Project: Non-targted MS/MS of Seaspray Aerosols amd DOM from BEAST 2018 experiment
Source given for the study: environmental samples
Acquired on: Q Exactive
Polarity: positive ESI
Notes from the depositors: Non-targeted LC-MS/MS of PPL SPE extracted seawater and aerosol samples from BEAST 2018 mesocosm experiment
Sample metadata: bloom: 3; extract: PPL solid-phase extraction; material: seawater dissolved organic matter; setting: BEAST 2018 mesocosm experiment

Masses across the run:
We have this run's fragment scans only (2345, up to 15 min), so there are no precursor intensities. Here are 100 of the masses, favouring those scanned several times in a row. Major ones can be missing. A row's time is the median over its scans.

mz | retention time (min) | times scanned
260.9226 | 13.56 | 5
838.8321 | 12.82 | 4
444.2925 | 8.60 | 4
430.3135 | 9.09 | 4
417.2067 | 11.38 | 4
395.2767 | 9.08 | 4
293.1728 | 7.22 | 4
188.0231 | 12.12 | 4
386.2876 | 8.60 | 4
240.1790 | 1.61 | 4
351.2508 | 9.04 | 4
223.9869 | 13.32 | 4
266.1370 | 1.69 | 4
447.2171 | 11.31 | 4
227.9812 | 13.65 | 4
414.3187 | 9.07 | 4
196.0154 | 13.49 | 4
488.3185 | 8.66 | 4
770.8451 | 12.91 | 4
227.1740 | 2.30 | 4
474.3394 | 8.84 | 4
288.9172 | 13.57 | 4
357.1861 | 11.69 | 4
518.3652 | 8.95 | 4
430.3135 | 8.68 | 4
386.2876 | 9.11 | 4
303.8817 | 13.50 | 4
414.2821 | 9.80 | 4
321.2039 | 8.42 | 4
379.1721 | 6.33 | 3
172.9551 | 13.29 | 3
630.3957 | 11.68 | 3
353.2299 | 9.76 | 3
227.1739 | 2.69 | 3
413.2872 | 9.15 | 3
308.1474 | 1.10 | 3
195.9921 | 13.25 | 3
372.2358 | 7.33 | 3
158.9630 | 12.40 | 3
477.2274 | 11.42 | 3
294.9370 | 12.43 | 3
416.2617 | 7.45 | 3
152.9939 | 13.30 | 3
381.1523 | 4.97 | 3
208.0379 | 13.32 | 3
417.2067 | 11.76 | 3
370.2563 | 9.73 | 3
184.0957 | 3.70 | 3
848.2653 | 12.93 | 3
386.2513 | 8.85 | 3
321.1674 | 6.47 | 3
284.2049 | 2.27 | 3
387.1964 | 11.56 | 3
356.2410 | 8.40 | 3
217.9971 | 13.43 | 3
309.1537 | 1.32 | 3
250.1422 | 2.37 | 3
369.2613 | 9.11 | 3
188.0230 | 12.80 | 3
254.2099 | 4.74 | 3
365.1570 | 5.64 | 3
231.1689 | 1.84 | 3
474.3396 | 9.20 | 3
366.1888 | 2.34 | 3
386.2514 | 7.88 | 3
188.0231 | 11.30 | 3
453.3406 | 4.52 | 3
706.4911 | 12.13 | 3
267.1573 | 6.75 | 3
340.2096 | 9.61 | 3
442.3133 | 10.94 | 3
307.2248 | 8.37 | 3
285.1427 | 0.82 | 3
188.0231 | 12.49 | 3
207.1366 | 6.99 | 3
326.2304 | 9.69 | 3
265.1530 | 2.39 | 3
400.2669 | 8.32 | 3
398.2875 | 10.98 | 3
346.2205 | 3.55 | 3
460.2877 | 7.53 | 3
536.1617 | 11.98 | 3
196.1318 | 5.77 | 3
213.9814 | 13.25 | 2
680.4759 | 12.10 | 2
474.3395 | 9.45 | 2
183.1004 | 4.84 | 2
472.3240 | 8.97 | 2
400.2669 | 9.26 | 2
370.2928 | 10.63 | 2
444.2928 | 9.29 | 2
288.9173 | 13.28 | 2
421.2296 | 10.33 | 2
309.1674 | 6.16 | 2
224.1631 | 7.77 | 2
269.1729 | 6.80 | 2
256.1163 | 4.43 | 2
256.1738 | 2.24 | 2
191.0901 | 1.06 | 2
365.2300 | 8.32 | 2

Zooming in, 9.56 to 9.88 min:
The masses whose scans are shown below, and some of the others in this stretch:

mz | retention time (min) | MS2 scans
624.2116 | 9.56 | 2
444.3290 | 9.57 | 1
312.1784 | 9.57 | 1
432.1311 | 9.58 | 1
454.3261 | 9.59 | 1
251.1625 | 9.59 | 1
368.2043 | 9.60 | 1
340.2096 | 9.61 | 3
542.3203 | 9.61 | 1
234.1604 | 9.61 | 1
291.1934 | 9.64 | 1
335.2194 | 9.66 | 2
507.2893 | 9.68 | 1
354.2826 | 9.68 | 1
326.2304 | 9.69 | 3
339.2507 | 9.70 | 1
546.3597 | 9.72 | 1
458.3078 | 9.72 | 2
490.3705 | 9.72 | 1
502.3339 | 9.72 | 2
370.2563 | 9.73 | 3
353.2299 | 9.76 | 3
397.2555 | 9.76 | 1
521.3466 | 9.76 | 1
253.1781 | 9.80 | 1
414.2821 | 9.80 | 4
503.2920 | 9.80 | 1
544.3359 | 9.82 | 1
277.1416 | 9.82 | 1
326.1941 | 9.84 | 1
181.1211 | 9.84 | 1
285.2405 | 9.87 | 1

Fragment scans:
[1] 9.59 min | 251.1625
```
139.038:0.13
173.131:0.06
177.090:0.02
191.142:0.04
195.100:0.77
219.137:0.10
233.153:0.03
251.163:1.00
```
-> Ion C15H23O3+, likely [M+H]+ of C15H22O3; structure open.
Annotated peaks:
- m/z 251.163 C15H23O3+ (precursor)
- m/z 219.137 C14H19O2+ (CH4O lost)
- m/z 195.100 C11H15O3+ (C4H8 lost)
- m/z 191.142 C13H19O+ (C2H4O2 lost)
- m/z 173.131 C13H17+ (C2H6O3 lost)
- m/z 139.038 C7H7O3+

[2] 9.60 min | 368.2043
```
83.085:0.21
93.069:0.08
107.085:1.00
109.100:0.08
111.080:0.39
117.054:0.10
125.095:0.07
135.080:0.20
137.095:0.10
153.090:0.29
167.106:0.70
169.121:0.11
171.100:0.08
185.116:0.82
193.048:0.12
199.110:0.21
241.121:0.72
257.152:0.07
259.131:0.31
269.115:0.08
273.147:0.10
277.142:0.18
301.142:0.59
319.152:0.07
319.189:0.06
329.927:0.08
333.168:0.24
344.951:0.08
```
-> Ion C19H30NO6+, likely [M+NH4]+ of C19H26O6; structure open.
Annotated peaks:
- m/z 333.168 C19H25O5+ (H2O + NH3 lost)
- m/z 319.152 C18H23O5+
- m/z 301.142 C18H21O4+
- m/z 277.142 C16H21O4+ (C3H9NO2 lost)
- m/z 273.147 C17H21O3+
- m/z 269.115 C17H17O3+
- m/z 259.131 C16H19O3+
- m/z 257.152 C17H21O2+
- m/z 241.121 C16H17O2+
- m/z 199.110 C14H15O+
- m/z 193.048 C10H9O4+
- m/z 185.116 C10H17O3+
- m/z 171.100 C9H15O3+
- m/z 169.121 C10H17O2+
- m/z 167.106 C10H15O2+
- m/z 153.090 C9H13O2+
- m/z 137.095 C9H13O+
- m/z 135.080 C9H11O+
- m/z 125.095 C8H13O+
- m/z 117.054 C5H9O3+
- m/z 111.080 C7H11O+
- m/z 109.100 C8H13+
- m/z 107.085 C8H11+
- m/z 93.069 C7H9+
- m/z 83.085 C6H11+

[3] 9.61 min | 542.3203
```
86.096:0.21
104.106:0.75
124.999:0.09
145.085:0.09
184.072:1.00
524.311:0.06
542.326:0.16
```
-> [M+H]+ of LPC 20:5, C28H48NO7P (rule-based lipid annotation). The chain is known only by its carbons and double bonds.
Annotated peaks:
- m/z 542.326 C28H49NO7P+ (precursor)
- m/z 524.311 C28H47NO6P+ (H2O lost)
- m/z 184.072 C5H15NO4P+
- m/z 145.085 C7H13O3+
- m/z 124.999 C2H6O4P+
- m/z 104.106 C5H14NO+
- m/z 86.096 C5H12N+

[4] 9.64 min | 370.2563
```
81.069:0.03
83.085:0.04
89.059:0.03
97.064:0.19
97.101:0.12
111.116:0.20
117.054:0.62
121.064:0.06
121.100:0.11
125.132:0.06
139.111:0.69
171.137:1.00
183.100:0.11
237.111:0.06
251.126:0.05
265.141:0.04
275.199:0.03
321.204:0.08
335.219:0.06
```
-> Composition C20H36NO5+; not identified further.
Annotated peaks:
- m/z 335.219 C20H31O4+ (H2O + NH3 lost)
- m/z 321.204 C19H29O4+
- m/z 183.100 C10H15O3+
- m/z 171.137 C10H19O2+
- m/z 139.111 C9H15O+
- m/z 125.132 C9H17+
- m/z 121.100 C9H13+
- m/z 121.064 C8H9O+
- m/z 117.054 C5H9O3+
- m/z 111.116 C8H15+
- m/z 97.101 C7H13+
- m/z 97.064 C6H9O+

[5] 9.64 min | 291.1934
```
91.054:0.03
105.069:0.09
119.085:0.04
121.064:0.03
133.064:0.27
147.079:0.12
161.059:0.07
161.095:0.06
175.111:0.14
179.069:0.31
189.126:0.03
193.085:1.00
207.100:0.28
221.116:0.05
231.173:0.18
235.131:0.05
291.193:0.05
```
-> Composition C18H27O3+; not identified further.
Annotated peaks:
- m/z 291.193 C18H27O3+ (precursor)
- m/z 235.131 C14H19O3+ (C4H8 lost)
- m/z 231.173 C16H23O+ (C2H4O2 lost)
- m/z 221.116 C13H17O3+ (C5H10 lost)
- m/z 207.100 C12H15O3+ (C6H12 lost)
- m/z 193.085 C11H13O3+ (C7H14 lost)
- m/z 179.069 C10H11O3+
- m/z 175.111 C12H15O+
- m/z 161.095 C11H13O+
- m/z 161.059 C10H9O2+
- m/z 147.079 C10H11O+
- m/z 133.064 C9H9O+
- m/z 105.069 C8H9+

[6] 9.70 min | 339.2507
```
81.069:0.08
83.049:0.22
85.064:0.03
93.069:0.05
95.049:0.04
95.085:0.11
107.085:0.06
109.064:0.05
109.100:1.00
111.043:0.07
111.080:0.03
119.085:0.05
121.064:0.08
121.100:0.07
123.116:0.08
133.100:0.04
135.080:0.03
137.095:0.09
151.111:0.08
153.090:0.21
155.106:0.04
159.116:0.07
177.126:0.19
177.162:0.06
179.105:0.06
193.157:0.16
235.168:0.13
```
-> Ion C20H35O4+, likely [M+H]+ of C20H34O4; structure open.
Annotated peaks:
- m/z 235.168 C15H23O2+
- m/z 193.157 C13H21O+
- m/z 179.105 C11H15O2+
- m/z 177.162 C13H21+
- m/z 177.126 C12H17O+
- m/z 159.116 C12H15+
- m/z 153.090 C9H13O2+
- m/z 151.111 C10H15O+
- m/z 137.095 C9H13O+
- m/z 123.116 C9H15+
- m/z 121.100 C9H13+
- m/z 121.064 C8H9O+
- m/z 119.085 C9H11+
- m/z 111.043 C6H7O2+
- m/z 109.100 C8H13+
- m/z 109.064 C7H9O+
- m/z 107.085 C8H11+
- m/z 95.085 C7H11+
- m/z 95.049 C6H7O+
- m/z 93.069 C7H9+
- m/z 83.049 C5H7O+
- m/z 81.069 C6H9+

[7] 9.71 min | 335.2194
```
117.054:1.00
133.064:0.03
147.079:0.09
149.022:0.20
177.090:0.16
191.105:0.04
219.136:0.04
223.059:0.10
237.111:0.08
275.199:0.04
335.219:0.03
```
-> Composition C20H31O4+; not identified further.
Annotated peaks:
- m/z 335.219 C20H31O4+ (precursor)
- m/z 275.199 C18H27O2+ (C2H4O2 lost)
- m/z 237.111 C13H17O4+ (C7H14 lost)
- m/z 191.105 C12H15O2+
- m/z 177.090 C11H13O2+
- m/z 149.022 C8H5O3+
- m/z 147.079 C10H11O+
- m/z 117.054 C5H9O3+

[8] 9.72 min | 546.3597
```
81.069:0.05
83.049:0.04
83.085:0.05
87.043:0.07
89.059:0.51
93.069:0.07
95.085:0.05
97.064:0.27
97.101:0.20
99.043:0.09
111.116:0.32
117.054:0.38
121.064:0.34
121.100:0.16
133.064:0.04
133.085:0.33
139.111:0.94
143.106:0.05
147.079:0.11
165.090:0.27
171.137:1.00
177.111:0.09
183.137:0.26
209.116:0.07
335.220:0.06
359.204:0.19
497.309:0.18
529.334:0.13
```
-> Ion C28H52NO9+, likely [M+NH4]+ of C28H48O9; structure open.
Annotated peaks:
- m/z 529.334 C28H49O9+ (NH3 lost)
- m/z 497.309 C27H45O8+
- m/z 359.204 C18H31O7+
- m/z 209.116 C12H17O3+
- m/z 183.137 C11H19O2+
- m/z 177.111 C8H17O4+
- m/z 171.137 C10H19O2+
- m/z 165.090 C10H13O2+
- m/z 147.079 C10H11O+
- m/z 143.106 C8H15O2+
- m/z 139.111 C9H15O+
- m/z 133.085 C6H13O3+
- m/z 121.100 C9H13+
- m/z 121.064 C8H9O+
- m/z 117.054 C5H9O3+
- m/z 111.116 C8H15+
- m/z 99.043 C5H7O2+
- m/z 97.101 C7H13+
- m/z 97.064 C6H9O+
- m/z 95.085 C7H11+
- m/z 93.069 C7H9+
- m/z 89.059 C4H9O2+
- m/z 87.043 C4H7O2+
- m/z 83.085 C6H11+
- m/z 81.069 C6H9+

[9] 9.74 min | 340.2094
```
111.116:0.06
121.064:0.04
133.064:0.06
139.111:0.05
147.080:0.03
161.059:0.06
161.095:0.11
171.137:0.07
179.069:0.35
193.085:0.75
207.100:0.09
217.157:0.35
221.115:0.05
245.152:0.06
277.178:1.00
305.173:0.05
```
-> Composition C18H30NO5+; not identified further.
Annotated peaks:
- m/z 305.173 C18H25O4+ (H2O + NH3 lost)
- m/z 277.178 C17H25O3+ (CH5NO2 lost)
- m/z 245.152 C16H21O2+
- m/z 221.115 C13H17O3+
- m/z 217.157 C15H21O+
- m/z 207.100 C12H15O3+
- m/z 193.085 C11H13O3+
- m/z 179.069 C10H11O3+
- m/z 171.137 C10H19O2+
- m/z 161.095 C11H13O+
- m/z 161.059 C10H9O2+
- m/z 139.111 C9H15O+
- m/z 133.064 C9H9O+
- m/z 121.064 C8H9O+
- m/z 111.116 C8H15+

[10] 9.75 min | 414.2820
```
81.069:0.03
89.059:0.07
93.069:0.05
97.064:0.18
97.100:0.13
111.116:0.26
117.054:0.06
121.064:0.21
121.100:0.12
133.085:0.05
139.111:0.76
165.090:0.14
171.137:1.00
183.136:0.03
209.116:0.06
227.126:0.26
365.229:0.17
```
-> Ion C22H40NO6+, likely [M+NH4]+ of C22H36O6; structure open.
Annotated peaks:
- m/z 365.229 C21H33O5+
- m/z 227.126 C12H19O4+
- m/z 209.116 C12H17O3+
- m/z 171.137 C10H19O2+
- m/z 165.090 C10H13O2+
- m/z 139.111 C9H15O+
- m/z 121.100 C9H13+
- m/z 121.064 C8H9O+
- m/z 117.054 C5H9O3+
- m/z 111.116 C8H15+
- m/z 97.100 C7H13+
- m/z 97.064 C6H9O+
- m/z 93.069 C7H9+

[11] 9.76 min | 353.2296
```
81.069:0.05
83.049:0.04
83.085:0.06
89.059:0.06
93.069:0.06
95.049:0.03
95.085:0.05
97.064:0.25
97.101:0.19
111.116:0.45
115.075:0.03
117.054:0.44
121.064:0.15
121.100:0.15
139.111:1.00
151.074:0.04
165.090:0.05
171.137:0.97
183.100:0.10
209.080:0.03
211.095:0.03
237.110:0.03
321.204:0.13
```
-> Ion C20H33O5+, likely [M+H]+ of C20H32O5; structure open.
Annotated peaks:
- m/z 321.204 C19H29O4+ (CH4O lost)
- m/z 183.100 C10H15O3+
- m/z 171.137 C10H19O2+
- m/z 165.090 C10H13O2+
- m/z 139.111 C9H15O+
- m/z 121.100 C9H13+
- m/z 121.064 C8H9O+
- m/z 117.054 C5H9O3+
- m/z 111.116 C8H15+
- m/z 97.101 C7H13+
- m/z 97.064 C6H9O+
- m/z 95.085 C7H11+
- m/z 93.069 C7H9+
- m/z 83.085 C6H11+
- m/z 81.069 C6H9+

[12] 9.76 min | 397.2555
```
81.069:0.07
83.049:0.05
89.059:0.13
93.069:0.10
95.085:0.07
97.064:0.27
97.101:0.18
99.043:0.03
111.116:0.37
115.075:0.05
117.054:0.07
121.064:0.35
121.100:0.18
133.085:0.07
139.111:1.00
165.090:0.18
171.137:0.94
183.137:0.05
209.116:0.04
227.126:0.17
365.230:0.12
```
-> Elutes with scan 10, and the two masses fit one molecule, C22H36O6, as [M+NH4]+ there and [M+H]+ here. So this ion is probably C22H37O6+.
Annotated peaks:
- m/z 365.230 C21H33O5+ (CH4O lost)
- m/z 227.126 C12H19O4+
- m/z 183.137 C11H19O2+
- m/z 171.137 C10H19O2+
- m/z 165.090 C10H13O2+
- m/z 139.111 C9H15O+
- m/z 121.100 C9H13+
- m/z 121.064 C8H9O+
- m/z 117.054 C5H9O3+
- m/z 115.075 C6H11O2+
- m/z 111.116 C8H15+
- m/z 97.101 C7H13+
- m/z 97.064 C6H9O+
- m/z 95.085 C7H11+
- m/z 93.069 C7H9+
- m/z 83.049 C5H7O+
- m/z 81.069 C6H9+

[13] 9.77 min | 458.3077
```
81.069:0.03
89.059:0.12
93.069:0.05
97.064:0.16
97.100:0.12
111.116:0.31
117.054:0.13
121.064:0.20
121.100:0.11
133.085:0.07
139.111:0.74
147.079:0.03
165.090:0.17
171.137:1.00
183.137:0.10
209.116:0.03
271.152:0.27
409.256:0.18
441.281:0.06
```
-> Ion C24H44NO7+, likely [M+NH4]+ of C24H40O7; structure open.
Annotated peaks:
- m/z 441.281 C24H41O7+ (NH3 lost)
- m/z 409.256 C23H37O6+
- m/z 271.152 C14H23O5+
- m/z 183.137 C11H19O2+
- m/z 171.137 C10H19O2+
- m/z 165.090 C10H13O2+
- m/z 139.111 C9H15O+
- m/z 121.100 C9H13+
- m/z 121.064 C8H9O+
- m/z 117.054 C5H9O3+
- m/z 111.116 C8H15+
- m/z 97.100 C7H13+
- m/z 97.064 C6H9O+
- m/z 93.069 C7H9+

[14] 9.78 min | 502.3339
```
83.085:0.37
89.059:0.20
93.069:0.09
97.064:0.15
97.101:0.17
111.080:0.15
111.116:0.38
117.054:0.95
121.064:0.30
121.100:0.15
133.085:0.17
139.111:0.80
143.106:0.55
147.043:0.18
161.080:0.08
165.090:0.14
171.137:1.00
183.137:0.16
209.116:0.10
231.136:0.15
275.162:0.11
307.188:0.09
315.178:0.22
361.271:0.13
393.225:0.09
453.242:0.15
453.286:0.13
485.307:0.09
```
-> Ion C26H48NO8+, likely [M+NH4]+ of C26H44O8; structure open.
Annotated peaks:
- m/z 485.307 C26H45O8+ (NH3 lost)
- m/z 361.271 C23H37O3+
- m/z 315.178 C16H27O6+
- m/z 275.162 C17H23O3+
- m/z 231.136 C15H19O2+
- m/z 209.116 C12H17O3+
- m/z 183.137 C11H19O2+
- m/z 171.137 C10H19O2+
- m/z 165.090 C10H13O2+
- m/z 161.080 C7H13O4+
- m/z 147.043 C9H7O2+
- m/z 143.106 C8H15O2+
- m/z 139.111 C9H15O+
- m/z 133.085 C6H13O3+
- m/z 121.100 C9H13+
- m/z 121.064 C8H9O+
- m/z 117.054 C5H9O3+
- m/z 111.116 C8H15+
- m/z 111.080 C7H11O+
- m/z 97.101 C7H13+
- m/z 97.064 C6H9O+
- m/z 93.069 C7H9+
- m/z 89.059 C4H9O2+
- m/z 83.085 C6H11+

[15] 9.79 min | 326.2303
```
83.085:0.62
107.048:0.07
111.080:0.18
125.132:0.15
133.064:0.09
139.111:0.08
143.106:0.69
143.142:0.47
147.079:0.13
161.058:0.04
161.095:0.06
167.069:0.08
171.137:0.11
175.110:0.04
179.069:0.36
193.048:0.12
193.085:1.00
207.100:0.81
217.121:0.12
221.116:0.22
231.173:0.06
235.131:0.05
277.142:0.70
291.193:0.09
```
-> Ion C18H32NO4+, likely [M+NH4]+ of C18H28O4; structure open. Much of the strong signal is not assigned to this ion.

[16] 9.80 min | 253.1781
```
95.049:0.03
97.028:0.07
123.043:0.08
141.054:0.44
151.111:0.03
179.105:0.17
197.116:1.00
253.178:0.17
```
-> Ion C15H25O3+, likely [M+H]+ of C15H24O3; structure open.
Annotated peaks:
- m/z 253.178 C15H25O3+ (precursor)
- m/z 197.116 C11H17O3+ (C4H8 lost)
- m/z 179.105 C11H15O2+ (C4H10O lost)
- m/z 141.054 C7H9O3+
- m/z 123.043 C7H7O2+
- m/z 97.028 C5H5O2+
Candidates for C15H24O3 [M+H]+, with the chance of each:
- 5,7-ditert-butyl-8-oxabicyclo[3.2.1]octane-3,6-dione, CC(C)(C)C1C(=O)C2(C(C)(C)C)CC(=O)CC1O2 (0.09)
- CC(C)(C)CC(=O)C=CC=CC(=O)OC(C)(C)C (in silico) (0.04)
- not listed (0.87)

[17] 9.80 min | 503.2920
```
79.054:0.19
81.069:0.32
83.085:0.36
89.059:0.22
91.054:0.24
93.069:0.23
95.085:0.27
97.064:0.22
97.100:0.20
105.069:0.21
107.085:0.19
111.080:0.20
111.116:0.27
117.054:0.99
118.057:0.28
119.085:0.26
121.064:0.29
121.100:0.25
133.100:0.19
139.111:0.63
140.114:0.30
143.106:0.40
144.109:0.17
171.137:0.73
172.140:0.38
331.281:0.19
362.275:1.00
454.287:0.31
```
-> Precursor loses C2H8NO4P to 362.275. By mass alone: 171.137 C10H19O2+, 143.106 C8H15O2+, 139.111 C9H15O+, 133.100 C10H13+, 121.100 C9H13+, 121.064 C8H9O+, 119.085 C9H11+, 117.054 C5H9O3+, 111.116 C8H15+, 111.080 C7H11O+, 107.085 C8H11+, 105.069 C8H9+, 97.100 C7H13+, 97.064 C6H9O+, 95.085 C7H11+, 93.069 C7H9+, 91.054 C7H7+, 89.059 C4H9O2+, 83.085 C6H11+, 81.069 C6H9+, 79.054 C6H7+. No confident formula. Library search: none.

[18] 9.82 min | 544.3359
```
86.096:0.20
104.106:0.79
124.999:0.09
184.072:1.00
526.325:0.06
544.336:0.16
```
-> LPC 20:4, C28H50NO7P, [M+H]+; lysophosphatidylcholine by its class-specific fragments. The chain is known only by its carbons and double bonds.
Annotated peaks:
- m/z 544.336 C28H51NO7P+ (precursor)
- m/z 526.325 C28H49NO6P+ (H2O lost)
- m/z 184.072 C5H15NO4P+
- m/z 124.999 C2H6O4P+
- m/z 104.106 C5H14NO+
- m/z 86.096 C5H12N+

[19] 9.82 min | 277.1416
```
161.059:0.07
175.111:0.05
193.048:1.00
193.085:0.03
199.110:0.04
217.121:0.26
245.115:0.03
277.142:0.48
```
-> Composition C16H21O4+; not identified further.
Annotated peaks:
- m/z 277.142 C16H21O4+ (precursor)
- m/z 217.121 C14H17O2+ (C2H4O2 lost)
- m/z 199.110 C14H15O+ (C2H6O3 lost)
- m/z 193.048 C10H9O4+ (C6H12 lost)
- m/z 175.111 C12H15O+
- m/z 161.059 C10H9O2+

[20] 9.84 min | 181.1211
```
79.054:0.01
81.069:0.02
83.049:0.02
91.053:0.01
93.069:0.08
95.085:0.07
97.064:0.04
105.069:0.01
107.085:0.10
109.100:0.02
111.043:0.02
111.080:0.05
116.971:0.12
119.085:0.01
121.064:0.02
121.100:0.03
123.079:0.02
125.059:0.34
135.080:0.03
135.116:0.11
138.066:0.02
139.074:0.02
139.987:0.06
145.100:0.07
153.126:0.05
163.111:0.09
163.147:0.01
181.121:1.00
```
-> Ion C11H17O2+, likely [M+H]+ of C11H16O2; structure open.
Annotated peaks:
- m/z 181.121 C11H17O2+ (precursor)
- m/z 163.111 C11H15O+ (H2O lost)
- m/z 153.126 C10H17O+ (CO lost)
- m/z 145.100 C11H13+ (2 H2O lost)
- m/z 139.074 C8H11O2+ (C3H6 lost)
- m/z 135.116 C10H15+ (CH2O2 lost)
- m/z 135.080 C9H11O+ (C2H6O lost)
- m/z 125.059 C7H9O2+ (C4H8 lost)
- m/z 123.079 C8H11O+ (C3H6O lost)
- m/z 121.100 C9H13+ (C2H4O2 lost)
- m/z 121.064 C8H9O+ (C3H8O lost)
- m/z 111.080 C7H11O+ (C4H6O lost)
- m/z 111.043 C6H7O2+ (C5H10 lost)
- m/z 109.100 C8H13+ (C3H4O2 lost)
- m/z 107.085 C8H11+ (C3H6O2 lost)
- m/z 97.064 C6H9O+ (C5H8O lost)
- m/z 95.085 C7H11+ (C4H6O2 lost)
- m/z 93.069 C7H9+ (C4H8O2 lost)
- m/z 91.053 C7H7+ (C4H10O2 lost)
- m/z 83.049 C5H7O+ (C6H10O lost)
- m/z 81.069 C6H9+
- m/z 79.054 C6H7+

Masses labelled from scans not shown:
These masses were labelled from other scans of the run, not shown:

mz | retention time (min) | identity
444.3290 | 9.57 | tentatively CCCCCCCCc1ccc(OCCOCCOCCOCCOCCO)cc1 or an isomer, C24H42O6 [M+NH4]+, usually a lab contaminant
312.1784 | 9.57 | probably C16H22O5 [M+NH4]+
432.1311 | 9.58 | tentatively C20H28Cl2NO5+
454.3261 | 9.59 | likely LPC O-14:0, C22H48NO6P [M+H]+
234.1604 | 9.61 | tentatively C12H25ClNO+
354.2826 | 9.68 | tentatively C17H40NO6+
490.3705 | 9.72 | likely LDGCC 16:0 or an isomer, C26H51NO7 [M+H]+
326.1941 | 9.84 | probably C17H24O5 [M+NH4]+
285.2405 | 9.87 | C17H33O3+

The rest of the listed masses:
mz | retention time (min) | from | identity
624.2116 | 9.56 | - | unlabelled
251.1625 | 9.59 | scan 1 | probably C15H22O3 [M+H]+
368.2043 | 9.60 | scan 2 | probably C19H26O6 [M+NH4]+
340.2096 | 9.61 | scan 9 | C18H30NO5+
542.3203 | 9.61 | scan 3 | LPC 20:5, C28H48NO7P [M+H]+
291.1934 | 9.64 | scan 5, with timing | probably [M+H-H2O]+ of the molecule that gives 326.2304 (C18H28O4), in a PEG-type series, so probably a contaminant
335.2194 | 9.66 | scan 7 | C20H31O4+
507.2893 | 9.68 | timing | probably [M+Na]+ of the molecule that gives 502.3339 (C26H44O8), in a PEG-type series, so probably a contaminant
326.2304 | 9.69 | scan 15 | probably C18H28O4 [M+NH4]+ (the spectrum may be mixed), in a PEG-type series, so probably a contaminant
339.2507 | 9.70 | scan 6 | probably C20H34O4 [M+H]+
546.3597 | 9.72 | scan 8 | probably C28H48O9 [M+NH4]+, in a PEG-type series, so probably a contaminant
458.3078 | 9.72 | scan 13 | probably C24H40O7 [M+NH4]+, in a PEG-type series, so probably a contaminant
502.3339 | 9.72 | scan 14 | probably C26H44O8 [M+NH4]+, in a PEG-type series, so probably a contaminant
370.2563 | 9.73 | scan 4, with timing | probably [M+NH4]+ of the molecule that gives 353.2299 (C20H32O5)
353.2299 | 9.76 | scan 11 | probably C20H32O5 [M+H]+
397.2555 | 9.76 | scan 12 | probably C22H36O6 [M+H]+
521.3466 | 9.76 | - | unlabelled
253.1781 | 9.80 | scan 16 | probably C15H24O3 [M+H]+
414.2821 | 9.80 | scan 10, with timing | probably [M+NH4]+ of the molecule that gives 397.2555 (C22H36O6)
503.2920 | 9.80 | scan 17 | unlabelled
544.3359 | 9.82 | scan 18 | LPC 20:4, C28H50NO7P [M+H]+
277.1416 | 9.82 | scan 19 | C16H21O4+
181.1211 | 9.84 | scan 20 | probably C11H16O2 [M+H]+

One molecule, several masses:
- At 9.69 min, 2 masses probably come from one molecule, C18H28O4, in a PEG-type series, so probably a contaminant: 326.2304 [M+NH4]+ and 291.1934 [M+H-H2O]+.
- At 9.72 min, 2 masses probably come from one molecule, C26H44O8, in a PEG-type series, so probably a contaminant: 502.3339 [M+NH4]+ and 507.2893 [M+Na]+.
- At 9.76 min, 2 masses probably come from one molecule, C20H32O5: 353.2299 [M+H]+ and 370.2563 [M+NH4]+.
- At 9.76 min, 2 masses probably come from one molecule, C22H36O6: 397.2555 [M+H]+ and 414.2821 [M+NH4]+.